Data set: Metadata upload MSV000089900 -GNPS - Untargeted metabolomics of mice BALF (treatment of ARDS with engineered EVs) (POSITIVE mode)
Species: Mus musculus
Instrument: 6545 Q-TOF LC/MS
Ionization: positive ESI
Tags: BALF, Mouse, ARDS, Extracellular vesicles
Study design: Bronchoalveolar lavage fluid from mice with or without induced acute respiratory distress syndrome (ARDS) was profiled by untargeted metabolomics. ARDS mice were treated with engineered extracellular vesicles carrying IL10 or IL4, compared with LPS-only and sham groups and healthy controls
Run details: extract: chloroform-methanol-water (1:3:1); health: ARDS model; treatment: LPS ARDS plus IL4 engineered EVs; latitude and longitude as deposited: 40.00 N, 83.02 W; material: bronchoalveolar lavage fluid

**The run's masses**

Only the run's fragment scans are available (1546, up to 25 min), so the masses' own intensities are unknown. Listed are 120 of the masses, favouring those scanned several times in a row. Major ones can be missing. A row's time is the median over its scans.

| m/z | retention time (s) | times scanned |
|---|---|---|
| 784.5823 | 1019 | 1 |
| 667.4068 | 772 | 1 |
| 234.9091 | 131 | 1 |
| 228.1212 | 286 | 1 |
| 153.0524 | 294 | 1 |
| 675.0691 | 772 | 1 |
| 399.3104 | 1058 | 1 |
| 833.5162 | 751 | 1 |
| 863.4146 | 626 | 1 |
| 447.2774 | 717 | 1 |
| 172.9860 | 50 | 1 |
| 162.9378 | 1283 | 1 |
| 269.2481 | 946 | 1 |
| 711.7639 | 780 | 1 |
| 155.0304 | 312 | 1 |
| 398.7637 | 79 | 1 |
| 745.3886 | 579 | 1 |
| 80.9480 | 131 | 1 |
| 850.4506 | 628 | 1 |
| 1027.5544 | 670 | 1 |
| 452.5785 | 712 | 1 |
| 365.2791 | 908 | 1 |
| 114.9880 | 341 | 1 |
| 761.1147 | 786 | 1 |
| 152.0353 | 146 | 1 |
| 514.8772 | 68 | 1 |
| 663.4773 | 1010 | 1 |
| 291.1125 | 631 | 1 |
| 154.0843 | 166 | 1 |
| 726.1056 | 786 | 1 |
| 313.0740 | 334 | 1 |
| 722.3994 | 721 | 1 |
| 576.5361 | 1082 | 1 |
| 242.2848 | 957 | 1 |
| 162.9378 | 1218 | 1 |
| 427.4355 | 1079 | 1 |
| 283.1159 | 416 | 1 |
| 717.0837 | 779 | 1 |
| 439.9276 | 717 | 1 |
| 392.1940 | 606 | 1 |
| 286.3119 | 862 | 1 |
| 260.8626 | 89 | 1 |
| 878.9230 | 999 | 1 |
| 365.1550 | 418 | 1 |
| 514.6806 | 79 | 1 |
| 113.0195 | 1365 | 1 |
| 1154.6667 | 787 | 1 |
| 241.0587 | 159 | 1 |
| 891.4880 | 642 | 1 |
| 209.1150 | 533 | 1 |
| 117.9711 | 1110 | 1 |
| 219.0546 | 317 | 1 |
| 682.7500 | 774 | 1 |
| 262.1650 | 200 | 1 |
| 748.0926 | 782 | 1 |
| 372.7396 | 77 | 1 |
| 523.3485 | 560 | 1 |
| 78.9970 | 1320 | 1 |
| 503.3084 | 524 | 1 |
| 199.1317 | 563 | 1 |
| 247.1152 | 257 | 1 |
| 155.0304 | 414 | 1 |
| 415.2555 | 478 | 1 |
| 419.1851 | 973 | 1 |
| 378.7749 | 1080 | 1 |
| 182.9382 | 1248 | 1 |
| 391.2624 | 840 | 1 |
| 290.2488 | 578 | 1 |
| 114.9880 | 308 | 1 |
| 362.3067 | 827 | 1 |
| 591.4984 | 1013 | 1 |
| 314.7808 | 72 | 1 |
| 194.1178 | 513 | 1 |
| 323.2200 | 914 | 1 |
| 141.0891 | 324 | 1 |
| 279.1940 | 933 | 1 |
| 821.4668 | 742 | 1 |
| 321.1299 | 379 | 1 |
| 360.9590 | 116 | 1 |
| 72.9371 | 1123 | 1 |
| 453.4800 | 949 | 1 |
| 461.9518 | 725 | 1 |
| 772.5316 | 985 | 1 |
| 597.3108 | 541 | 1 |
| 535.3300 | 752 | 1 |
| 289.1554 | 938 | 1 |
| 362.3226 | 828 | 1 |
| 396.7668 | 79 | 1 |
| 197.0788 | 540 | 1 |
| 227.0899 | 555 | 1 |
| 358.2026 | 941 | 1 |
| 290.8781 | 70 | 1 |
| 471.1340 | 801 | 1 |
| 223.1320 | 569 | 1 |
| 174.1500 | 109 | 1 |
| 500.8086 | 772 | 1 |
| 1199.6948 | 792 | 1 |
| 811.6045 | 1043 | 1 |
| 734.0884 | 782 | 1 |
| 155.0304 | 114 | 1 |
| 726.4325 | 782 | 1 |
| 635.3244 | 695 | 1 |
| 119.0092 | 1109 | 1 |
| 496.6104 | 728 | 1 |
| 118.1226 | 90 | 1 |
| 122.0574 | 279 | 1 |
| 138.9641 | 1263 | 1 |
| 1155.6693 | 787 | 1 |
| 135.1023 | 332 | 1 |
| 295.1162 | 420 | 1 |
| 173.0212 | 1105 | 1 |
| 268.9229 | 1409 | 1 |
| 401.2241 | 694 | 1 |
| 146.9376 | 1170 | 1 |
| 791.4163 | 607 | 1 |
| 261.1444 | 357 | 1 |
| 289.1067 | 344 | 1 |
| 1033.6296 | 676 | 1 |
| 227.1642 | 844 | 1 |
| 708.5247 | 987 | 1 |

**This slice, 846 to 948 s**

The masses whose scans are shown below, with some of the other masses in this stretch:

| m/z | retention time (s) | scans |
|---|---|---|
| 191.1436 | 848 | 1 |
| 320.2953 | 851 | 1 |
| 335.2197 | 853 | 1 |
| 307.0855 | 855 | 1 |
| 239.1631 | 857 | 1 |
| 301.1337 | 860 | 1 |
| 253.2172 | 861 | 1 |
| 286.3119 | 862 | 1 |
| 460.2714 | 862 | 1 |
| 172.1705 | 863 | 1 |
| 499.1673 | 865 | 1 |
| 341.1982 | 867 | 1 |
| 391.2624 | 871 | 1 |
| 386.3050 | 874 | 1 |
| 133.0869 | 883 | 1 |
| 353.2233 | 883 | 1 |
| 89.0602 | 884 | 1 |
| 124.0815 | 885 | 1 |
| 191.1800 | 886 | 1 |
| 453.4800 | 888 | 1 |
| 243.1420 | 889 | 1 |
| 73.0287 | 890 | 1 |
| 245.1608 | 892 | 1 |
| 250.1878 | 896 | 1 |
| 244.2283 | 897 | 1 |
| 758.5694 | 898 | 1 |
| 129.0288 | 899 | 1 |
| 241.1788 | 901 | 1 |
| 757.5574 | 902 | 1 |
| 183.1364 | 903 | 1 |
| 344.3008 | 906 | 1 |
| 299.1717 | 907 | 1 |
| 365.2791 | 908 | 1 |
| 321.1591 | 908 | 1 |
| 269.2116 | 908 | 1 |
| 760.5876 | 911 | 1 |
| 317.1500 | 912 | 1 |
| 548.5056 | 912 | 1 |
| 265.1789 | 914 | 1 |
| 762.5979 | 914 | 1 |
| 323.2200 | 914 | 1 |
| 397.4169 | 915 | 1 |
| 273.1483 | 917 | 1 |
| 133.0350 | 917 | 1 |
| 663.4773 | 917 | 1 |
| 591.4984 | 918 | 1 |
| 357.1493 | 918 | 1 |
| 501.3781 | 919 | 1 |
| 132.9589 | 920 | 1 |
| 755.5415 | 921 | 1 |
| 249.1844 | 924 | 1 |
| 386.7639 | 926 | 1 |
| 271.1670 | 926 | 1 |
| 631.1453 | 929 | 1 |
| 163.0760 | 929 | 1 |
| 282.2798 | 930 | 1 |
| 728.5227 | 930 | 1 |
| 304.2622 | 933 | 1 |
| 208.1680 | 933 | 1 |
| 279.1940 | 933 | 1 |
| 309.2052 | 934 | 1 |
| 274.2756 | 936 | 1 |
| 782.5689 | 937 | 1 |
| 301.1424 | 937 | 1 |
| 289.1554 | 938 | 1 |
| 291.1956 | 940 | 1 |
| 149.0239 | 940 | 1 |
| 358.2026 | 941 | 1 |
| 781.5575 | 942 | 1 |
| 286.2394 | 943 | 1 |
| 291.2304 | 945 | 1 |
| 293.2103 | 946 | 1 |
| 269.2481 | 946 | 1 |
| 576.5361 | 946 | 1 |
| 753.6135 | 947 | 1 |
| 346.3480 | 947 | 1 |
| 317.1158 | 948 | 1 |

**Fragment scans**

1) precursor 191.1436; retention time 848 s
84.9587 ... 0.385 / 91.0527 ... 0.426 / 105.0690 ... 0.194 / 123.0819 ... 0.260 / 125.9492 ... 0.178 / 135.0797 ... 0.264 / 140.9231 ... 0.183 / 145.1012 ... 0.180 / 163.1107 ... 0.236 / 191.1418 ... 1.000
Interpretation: Mass differences fit C2H6O to 145.1012, C4H8 to 135.0797, C5H8 to 123.0819. No confident formula. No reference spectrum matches.

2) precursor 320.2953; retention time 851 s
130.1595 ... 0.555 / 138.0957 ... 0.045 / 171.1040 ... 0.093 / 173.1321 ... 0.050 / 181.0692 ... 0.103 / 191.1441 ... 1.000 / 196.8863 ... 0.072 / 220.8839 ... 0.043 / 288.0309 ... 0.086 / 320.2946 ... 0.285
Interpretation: C21H38NO+; most likely C21H37NO as [M+H]+. No structure assigned.

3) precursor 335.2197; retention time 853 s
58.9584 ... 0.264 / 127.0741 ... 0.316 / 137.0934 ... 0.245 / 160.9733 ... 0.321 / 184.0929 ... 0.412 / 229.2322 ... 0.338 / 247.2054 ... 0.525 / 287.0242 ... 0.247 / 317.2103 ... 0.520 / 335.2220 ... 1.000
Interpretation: Mass differences fit H2O to 317.2103. Ion formula probably C18H32NaO4+. A better scan would help confirm this.

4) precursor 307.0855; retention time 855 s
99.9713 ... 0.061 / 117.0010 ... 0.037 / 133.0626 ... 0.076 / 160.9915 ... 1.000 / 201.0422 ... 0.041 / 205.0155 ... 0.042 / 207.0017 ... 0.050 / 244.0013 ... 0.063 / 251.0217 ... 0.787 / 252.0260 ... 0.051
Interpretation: Mass differences fit C4H8 to 251.0217. Ranked ion formulas (unconfirmed): C12H19O7S+ 0.18. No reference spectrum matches.

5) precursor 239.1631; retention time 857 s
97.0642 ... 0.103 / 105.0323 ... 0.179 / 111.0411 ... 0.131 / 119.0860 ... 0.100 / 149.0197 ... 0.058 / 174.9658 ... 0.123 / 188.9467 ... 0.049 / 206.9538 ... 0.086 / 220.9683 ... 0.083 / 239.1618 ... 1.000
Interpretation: No confident formula. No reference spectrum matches.

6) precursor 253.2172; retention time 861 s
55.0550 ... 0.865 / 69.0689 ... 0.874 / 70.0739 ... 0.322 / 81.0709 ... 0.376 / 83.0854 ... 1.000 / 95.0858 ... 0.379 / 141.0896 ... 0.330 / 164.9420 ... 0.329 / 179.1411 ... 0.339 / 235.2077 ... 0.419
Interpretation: Fragments: 83.0854 C6H11+, 55.0550 C4H7+. Ion formula C16H29O2+; adduct and structure open.

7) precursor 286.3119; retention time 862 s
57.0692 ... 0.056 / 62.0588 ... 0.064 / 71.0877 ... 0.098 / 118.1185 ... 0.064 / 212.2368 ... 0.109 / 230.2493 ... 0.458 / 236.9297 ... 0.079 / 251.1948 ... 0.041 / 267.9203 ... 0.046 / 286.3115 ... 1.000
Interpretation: Mass differences fit C4H8 to 230.2493. Fragment formulas: 230.2493 C14H32NO+, 212.2368 C14H30N+. C18H40NO+; most likely C18H39NO as [M+H]+. No structure assigned.

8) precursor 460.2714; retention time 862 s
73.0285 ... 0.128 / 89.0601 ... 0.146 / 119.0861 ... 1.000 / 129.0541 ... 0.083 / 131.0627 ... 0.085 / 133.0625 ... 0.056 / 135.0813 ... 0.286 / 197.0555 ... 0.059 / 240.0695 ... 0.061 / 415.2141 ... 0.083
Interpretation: No confident formula. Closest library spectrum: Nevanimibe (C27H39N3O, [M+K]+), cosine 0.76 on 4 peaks; too weak to name it.

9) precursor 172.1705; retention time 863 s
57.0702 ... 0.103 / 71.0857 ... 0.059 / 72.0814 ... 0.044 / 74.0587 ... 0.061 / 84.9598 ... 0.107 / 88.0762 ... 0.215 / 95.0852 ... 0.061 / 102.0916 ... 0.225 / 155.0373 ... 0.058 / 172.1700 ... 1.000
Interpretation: Peaks explained: 102.0916 C5H12NO+, 95.0852 C7H11+, 88.0762 C4H10NO+, 72.0814 C4H10N+, 71.0857 C5H11+, 57.0702 C4H9+. [M+H]+ of C10H21NO, probably Decanamide, CCCCCCCCCC(N)=O. Class: Fatty Acyls.
Structure candidates for C10H21NO [M+H]+, most likely first:
Decanamide, CCCCCCCCCC(N)=O (0.71)
none of these (0.29)

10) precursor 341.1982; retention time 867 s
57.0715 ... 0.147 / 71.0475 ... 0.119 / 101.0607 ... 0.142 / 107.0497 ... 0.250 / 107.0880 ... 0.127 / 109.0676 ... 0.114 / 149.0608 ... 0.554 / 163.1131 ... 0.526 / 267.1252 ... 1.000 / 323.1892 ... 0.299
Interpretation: Ranked ion formulas (unconfirmed): C19H25N4O2+ 0.46. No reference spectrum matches.

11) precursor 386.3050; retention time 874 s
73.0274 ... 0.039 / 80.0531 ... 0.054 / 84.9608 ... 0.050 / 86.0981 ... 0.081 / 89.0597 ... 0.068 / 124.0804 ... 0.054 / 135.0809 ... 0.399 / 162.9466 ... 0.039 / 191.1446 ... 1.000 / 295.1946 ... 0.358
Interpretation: Ranked ion formulas (unconfirmed): C25H40NO2+ 0.23. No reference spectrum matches.

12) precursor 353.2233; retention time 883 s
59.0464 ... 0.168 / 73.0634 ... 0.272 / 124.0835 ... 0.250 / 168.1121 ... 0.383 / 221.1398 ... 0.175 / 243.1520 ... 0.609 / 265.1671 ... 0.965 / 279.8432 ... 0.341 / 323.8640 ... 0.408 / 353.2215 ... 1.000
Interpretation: Ion formula probably C22H29N2O2+. Much of the strong signal is not assigned to this ion.

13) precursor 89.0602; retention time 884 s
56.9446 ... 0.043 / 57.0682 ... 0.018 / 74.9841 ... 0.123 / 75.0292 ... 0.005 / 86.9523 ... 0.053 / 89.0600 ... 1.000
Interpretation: Ion formula probably C4H9O2+.

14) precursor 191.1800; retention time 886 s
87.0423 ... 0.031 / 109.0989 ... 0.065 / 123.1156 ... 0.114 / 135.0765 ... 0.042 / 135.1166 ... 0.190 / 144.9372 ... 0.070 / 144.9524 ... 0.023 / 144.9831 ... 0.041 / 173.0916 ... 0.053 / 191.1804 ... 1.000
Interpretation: Mass differences fit C4H8 to 135.1166. Ion formula probably C14H23+.

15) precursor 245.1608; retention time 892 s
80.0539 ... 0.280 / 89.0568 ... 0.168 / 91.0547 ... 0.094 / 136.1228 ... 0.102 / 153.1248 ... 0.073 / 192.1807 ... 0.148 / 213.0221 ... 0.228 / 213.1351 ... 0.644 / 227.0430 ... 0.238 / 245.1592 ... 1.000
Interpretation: Mass differences fit CH4O to 213.1351. No confident formula. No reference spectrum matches.

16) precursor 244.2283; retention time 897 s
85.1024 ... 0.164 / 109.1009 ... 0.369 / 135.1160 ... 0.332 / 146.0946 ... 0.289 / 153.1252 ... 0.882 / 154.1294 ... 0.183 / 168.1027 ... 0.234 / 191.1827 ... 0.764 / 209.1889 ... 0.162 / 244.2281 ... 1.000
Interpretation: Ion formula C14H30NO2+; adduct and structure open. Much of the strong signal is not assigned to this ion.

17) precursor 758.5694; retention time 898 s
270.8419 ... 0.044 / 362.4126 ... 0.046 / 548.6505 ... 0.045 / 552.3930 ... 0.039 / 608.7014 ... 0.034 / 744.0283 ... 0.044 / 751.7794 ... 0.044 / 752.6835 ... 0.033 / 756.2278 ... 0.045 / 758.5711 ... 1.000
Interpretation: Ion formula probably C42H81NO8P+. A better scan would help confirm this.

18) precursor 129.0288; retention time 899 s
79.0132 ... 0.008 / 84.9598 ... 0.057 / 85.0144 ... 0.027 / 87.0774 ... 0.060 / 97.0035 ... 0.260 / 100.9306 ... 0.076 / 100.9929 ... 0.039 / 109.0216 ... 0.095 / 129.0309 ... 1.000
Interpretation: Reads as inorganic or metal-containing ion.

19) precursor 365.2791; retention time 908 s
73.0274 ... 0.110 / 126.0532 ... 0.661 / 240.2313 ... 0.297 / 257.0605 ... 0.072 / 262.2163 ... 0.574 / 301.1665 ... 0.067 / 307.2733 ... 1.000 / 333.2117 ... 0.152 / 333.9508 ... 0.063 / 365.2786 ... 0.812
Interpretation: Tentatively Lauramidopropyl betaine, CCCCCCCCCCCC(=O)NCCC[N+](C)(C)CC(=O)[O-] or a related isomer (C19H38N2O3, [M+Na]+). A better scan would help confirm this.

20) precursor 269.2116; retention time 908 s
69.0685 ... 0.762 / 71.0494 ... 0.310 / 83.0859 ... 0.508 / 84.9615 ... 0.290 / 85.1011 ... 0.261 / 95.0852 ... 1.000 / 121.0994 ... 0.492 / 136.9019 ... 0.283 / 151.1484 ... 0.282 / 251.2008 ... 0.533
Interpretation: Mass differences fit H2O to 251.2008. No confident formula. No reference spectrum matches.

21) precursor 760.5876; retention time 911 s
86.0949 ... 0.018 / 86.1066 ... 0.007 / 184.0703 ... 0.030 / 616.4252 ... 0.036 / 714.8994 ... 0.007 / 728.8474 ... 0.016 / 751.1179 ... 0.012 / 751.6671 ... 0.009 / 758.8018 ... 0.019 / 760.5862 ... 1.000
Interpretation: Ion formula C42H83NO8P+; adduct and structure open.

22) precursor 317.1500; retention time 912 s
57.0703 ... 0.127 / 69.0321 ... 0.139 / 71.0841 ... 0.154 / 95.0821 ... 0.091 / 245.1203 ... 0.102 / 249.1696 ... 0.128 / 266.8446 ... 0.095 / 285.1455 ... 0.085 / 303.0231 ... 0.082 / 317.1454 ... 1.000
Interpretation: No confident formula. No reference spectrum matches.

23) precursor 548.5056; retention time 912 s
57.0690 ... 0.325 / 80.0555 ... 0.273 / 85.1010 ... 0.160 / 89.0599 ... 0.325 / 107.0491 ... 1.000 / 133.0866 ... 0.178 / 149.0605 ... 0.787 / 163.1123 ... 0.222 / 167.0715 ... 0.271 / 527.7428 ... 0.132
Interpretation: Ion formula probably C35H66NO3+.
Structure candidates for C35H62O3 [M+NH4]+, most likely first:
Irganox 1076, CCCCCCCCCCCCCCCCCCOC(=O)CCc1cc(C(C)(C)C)c(O)c(C(C)(C)C)c1 (0.23)
hexacosyl 3-(4-hydroxyphenyl)propanoate, CCCCCCCCCCCCCCCCCCCCCCCCCCOC(=O)CCc1ccc(O)cc1 (0.11)
3-(4-hydroxyphenyl)propyl hexacosanoate, CCCCCCCCCCCCCCCCCCCCCCCCCC(=O)OCCCc1ccc(O)cc1 (0.05)
none of these (0.61)

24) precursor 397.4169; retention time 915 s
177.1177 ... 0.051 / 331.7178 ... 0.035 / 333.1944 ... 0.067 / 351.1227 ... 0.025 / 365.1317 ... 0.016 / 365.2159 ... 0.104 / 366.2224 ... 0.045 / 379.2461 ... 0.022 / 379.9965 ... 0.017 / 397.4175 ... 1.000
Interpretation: Ion formula probably C25H53N2O+. A better scan would help confirm this.

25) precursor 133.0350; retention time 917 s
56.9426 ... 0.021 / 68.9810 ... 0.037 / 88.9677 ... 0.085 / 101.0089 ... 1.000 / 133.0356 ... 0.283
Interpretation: Probably not a sample metabolite as such: magnesium adduct ion, MgC3H9O4+. A better scan would help confirm this.

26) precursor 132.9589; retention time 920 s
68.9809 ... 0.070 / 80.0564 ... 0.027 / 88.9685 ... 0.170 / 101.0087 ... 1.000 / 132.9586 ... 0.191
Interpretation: Reads as inorganic or metal-containing ion. A better scan would help confirm this.

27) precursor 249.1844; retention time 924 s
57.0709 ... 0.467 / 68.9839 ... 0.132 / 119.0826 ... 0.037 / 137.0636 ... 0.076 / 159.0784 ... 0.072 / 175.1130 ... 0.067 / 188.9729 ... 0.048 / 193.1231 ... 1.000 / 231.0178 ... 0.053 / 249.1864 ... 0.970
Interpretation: [M+H]+ of C16H24O2, probably 3',5'-Bis(tert-butyl)-4'-hydroxyacetophenone, CC(=O)c1cc(C(C)(C)C)c(O)c(C(C)(C)C)c1.
Structure candidates for C16H24O2 [M+H]+, most likely first:
3',5'-Bis(tert-butyl)-4'-hydroxyacetophenone, CC(=O)c1cc(C(C)(C)C)c(O)c(C(C)(C)C)c1 (0.74)
1-(3,5-ditert-butyl-2-hydroxyphenyl)ethanone, CC(=O)c1cc(C(C)(C)C)cc(C(C)(C)C)c1O (0.03)
7-tert-butyl-2,2,8-trimethyl-3,4-dihydrochromen-6-ol, Cc1c2c(cc(O)c1C(C)(C)C)CCC(C)(C)O2 (0.03)
none of these (0.20)

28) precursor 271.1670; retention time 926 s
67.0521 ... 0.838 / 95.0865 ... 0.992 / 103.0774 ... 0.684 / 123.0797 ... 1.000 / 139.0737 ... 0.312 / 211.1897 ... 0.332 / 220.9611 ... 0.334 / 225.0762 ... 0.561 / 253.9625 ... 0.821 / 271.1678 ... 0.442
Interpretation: Appears at about the same time as scan 27, and together they fit one molecule, C16H24O2, as [M+H]+ there and [M+Na]+ here. The ion is then C16H24NaO2+.

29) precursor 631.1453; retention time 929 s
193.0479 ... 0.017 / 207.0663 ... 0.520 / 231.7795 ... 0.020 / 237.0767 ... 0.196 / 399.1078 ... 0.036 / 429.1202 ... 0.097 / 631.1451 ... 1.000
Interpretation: C31H28NaO13+; most likely C31H28O13 as [M+Na]+. No structure assigned. This ion alone may not settle the call.

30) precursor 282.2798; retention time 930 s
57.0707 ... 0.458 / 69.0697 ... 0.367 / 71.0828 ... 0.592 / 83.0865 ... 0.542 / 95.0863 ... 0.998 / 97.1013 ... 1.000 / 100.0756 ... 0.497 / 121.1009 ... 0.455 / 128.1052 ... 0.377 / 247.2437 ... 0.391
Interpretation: Mass differences fit H2O + NH3 to 247.2437. A weak lead: FA 18:1 amide, C18H35NO, [M+H]+.

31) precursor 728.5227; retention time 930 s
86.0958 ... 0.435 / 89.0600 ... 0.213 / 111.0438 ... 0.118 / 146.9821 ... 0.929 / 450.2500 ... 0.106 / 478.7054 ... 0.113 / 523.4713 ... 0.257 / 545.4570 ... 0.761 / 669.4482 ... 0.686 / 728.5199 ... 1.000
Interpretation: Mass differences fit C3H9N to 669.4482. C38H76NNaO8P+; most likely C38H76NO8P as [M+Na]+. No structure assigned. Class: Glycerophospholipids.

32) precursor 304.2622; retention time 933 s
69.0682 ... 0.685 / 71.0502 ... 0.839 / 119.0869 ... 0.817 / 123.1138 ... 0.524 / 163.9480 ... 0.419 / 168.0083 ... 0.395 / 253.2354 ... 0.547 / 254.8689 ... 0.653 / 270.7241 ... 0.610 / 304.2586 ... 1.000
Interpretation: Comes out with scan 30, and together they fit one molecule, C18H35NO, as [M+H]+ there and [M+Na]+ here. From this scan alone: No confident formula. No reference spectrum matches.

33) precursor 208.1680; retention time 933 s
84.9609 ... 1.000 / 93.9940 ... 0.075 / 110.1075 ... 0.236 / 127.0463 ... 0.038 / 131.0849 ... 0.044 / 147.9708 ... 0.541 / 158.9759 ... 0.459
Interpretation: Ion formula probably C11H23NNaO+. This ion alone may not settle the call. Much of the strong signal is not assigned to this ion.

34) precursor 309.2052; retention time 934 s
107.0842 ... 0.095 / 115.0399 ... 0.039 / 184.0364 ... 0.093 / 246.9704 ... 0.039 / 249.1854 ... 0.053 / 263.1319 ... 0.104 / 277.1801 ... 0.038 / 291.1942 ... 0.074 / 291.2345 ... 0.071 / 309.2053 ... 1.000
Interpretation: Mass differences fit H2O to 291.1942, CH4O to 277.1801. No confident formula. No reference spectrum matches.

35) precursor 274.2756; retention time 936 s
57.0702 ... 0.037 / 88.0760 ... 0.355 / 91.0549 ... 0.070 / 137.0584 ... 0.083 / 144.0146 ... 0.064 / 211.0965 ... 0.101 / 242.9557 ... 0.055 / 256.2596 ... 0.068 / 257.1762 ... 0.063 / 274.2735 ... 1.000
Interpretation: Ion formula probably C16H36NO2+.

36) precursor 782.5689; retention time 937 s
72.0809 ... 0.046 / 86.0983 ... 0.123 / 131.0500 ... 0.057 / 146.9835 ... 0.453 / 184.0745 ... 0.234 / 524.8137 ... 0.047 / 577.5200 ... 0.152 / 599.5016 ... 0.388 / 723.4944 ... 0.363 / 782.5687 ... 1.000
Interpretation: Mass differences fit C3H9N to 723.4944. Assigned ions: 723.4944 C39H73NaO8P+, 131.0500 C9H7O+, 72.0809 C4H10N+. Ion formula C42H82NNaO8P+; adduct and structure open. Class: Glycerophospholipids.

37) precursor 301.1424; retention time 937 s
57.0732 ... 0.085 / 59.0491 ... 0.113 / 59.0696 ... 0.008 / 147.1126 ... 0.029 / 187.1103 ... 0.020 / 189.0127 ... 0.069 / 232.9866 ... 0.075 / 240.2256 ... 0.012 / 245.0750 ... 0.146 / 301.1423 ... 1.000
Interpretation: Fragments: 187.1103 C11H16NaO+, 59.0491 C3H7O+. Ion formula probably C16H22NaO4+.

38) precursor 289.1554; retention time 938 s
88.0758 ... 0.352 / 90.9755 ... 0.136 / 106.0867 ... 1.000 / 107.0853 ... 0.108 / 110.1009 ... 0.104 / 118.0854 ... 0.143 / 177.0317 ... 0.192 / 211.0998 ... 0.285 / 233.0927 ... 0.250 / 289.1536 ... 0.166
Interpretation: Mass differences fit C4H8 to 233.0927. Ion formula C12H27NaO4P+; adduct and structure open. This ion alone may not settle the call. Much of the strong signal is not assigned to this ion.

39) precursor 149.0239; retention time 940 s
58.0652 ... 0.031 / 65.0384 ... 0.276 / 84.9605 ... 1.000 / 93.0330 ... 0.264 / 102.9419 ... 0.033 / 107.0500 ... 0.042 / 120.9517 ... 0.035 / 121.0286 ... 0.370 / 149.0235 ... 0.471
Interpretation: Mass differences fit CO to 121.0286. Ion formula probably C8H5O3+.

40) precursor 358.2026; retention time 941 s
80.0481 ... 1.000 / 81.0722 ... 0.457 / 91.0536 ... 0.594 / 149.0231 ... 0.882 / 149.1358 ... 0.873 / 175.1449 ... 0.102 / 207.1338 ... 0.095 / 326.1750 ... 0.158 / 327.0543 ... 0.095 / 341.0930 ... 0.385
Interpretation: Mass differences fit CH4O to 326.1750. Assigned product ions: 149.0231 C8H5O3+, 91.0536 C7H7+. Ion formula probably C21H28NO4+.

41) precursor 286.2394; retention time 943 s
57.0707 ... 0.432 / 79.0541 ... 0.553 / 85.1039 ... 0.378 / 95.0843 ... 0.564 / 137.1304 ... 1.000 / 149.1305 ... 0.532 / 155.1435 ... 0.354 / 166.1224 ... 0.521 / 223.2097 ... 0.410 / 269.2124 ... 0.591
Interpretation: Mass differences fit NH3 to 269.2124. Ion formula probably C16H32NO3+. Much of the strong signal is not assigned to this ion.

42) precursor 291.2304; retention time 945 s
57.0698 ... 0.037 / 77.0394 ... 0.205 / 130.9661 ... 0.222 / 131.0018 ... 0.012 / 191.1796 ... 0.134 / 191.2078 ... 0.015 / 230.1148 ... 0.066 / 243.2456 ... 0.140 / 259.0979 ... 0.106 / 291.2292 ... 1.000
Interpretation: Ion formula C17H32NaO2+; adduct and structure open. This ion alone may not settle the call.

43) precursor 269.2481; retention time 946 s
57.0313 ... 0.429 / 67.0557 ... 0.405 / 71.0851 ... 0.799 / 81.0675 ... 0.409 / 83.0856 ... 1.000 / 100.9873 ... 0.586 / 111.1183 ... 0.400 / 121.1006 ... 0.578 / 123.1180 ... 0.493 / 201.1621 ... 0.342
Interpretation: A weak lead: FA 17:1, C17H32O2, [M+H]+.

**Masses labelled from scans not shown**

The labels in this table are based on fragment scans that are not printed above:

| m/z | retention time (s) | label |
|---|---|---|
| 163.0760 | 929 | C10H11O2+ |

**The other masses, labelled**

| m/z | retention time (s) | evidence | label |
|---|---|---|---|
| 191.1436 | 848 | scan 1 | unassigned |
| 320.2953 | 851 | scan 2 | probably C21H37NO [M+H]+ |
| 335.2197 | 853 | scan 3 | tentatively C18H32NaO4+ |
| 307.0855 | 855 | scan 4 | unassigned |
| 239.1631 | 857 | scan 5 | unassigned |
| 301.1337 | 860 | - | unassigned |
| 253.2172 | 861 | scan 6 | probably C16H29O2+ |
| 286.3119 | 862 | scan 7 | probably C18H39NO [M+H]+ |
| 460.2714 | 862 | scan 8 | unassigned |
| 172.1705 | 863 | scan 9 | likely Decanamide, C10H21NO [M+H]+ |
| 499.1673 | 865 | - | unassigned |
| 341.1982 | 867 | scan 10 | unassigned |
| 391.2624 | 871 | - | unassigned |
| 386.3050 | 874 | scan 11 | unassigned |
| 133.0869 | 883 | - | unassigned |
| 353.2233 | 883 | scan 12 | tentatively C22H29N2O2+ (the spectrum may be mixed) |
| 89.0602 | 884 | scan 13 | tentatively C4H9O2+ |
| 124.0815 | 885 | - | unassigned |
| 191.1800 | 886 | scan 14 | tentatively C14H23+ |
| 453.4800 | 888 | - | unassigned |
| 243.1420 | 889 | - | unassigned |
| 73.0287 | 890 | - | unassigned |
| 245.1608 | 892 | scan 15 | unassigned |
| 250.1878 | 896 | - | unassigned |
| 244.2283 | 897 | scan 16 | probably C14H30NO2+ (the spectrum may be mixed) |
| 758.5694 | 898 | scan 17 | tentatively C42H81NO8P+ |
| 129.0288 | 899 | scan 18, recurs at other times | probably an inorganic or metal-containing ion (perhaps background, or a peak's tail) |
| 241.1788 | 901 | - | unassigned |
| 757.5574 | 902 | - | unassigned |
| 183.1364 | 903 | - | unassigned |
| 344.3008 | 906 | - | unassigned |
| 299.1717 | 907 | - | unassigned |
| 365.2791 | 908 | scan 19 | tentatively Lauramidopropyl betaine or an isomer, C19H38N2O3 [M+Na]+, usually a lab contaminant |
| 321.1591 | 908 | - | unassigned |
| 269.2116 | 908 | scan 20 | unassigned |
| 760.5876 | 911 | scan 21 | probably C42H83NO8P+ |
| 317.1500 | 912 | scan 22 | unassigned |
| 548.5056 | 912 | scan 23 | tentatively C35H66NO3+ |
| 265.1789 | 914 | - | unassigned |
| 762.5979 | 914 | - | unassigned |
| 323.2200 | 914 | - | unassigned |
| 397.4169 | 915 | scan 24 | tentatively C25H53N2O+ |
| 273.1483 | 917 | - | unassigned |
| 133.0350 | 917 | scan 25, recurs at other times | probably a magnesium adduct ion (perhaps background, or a peak's tail) |
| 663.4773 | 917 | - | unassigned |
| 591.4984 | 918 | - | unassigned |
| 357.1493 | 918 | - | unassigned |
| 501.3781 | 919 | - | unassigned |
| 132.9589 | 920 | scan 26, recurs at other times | probably an inorganic or metal-containing ion (perhaps background, or a peak's tail) |
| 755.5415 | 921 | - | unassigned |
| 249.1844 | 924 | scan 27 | likely 3',5'-Bis(tert-butyl)-4'-hydroxyacetophenone, C16H24O2 [M+H]+, usually a lab contaminant |
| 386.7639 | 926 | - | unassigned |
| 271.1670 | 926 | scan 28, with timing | probably [M+Na]+ of the molecule that gives 249.1844 (likely 3',5'-Bis(tert-butyl)-4'-hydroxyacetophenone), usually a lab contaminant |
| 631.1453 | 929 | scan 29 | probably C31H28O13 [M+Na]+ |
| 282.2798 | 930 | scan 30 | tentatively FA 18:1 amide, C18H35NO [M+H]+, usually a lab contaminant |
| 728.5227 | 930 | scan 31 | probably C38H76NO8P [M+Na]+ |
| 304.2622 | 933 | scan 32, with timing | probably [M+Na]+ of the molecule that gives 282.2798 (tentatively FA 18:1 amide), usually a lab contaminant |
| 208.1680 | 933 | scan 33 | tentatively C11H23NNaO+ (the spectrum may be mixed) |
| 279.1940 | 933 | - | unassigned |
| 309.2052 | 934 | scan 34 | unassigned |
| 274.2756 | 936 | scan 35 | tentatively C16H36NO2+ |
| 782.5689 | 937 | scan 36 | C42H82NNaO8P+ |
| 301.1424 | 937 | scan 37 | tentatively C16H22NaO4+ |
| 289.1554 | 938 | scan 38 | probably C12H27NaO4P+ (the spectrum may be mixed) |
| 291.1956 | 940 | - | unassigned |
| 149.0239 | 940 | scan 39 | tentatively C8H5O3+ |
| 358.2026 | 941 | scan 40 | tentatively C21H28NO4+ |
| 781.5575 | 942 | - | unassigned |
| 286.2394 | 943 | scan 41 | tentatively C16H32NO3+ (the spectrum may be mixed) |
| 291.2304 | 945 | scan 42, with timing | probably [M+Na]+ of the molecule that gives 269.2481 (tentatively FA 17:1) |
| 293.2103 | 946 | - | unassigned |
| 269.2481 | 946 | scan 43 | tentatively FA 17:1, C17H32O2 [M+H]+ |
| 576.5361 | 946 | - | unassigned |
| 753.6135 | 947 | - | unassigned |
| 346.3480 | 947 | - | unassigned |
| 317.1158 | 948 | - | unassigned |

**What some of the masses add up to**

- At 924 s, 2 masses probably come from one molecule, likely 3',5'-Bis(tert-butyl)-4'-hydroxyacetophenone (C16H24O2), usually a lab contaminant: 249.1844 [M+H]+ and 271.1670 [M+Na]+.
- At 930 s, 2 masses probably come from one molecule, tentatively FA 18:1 amide (C18H35NO), usually a lab contaminant: 282.2798 [M+H]+ and 304.2622 [M+Na]+.
- At 946 s, 2 masses probably come from one molecule, tentatively FA 17:1 (C17H32O2): 269.2481 [M+H]+ and 291.2304 [M+Na]+.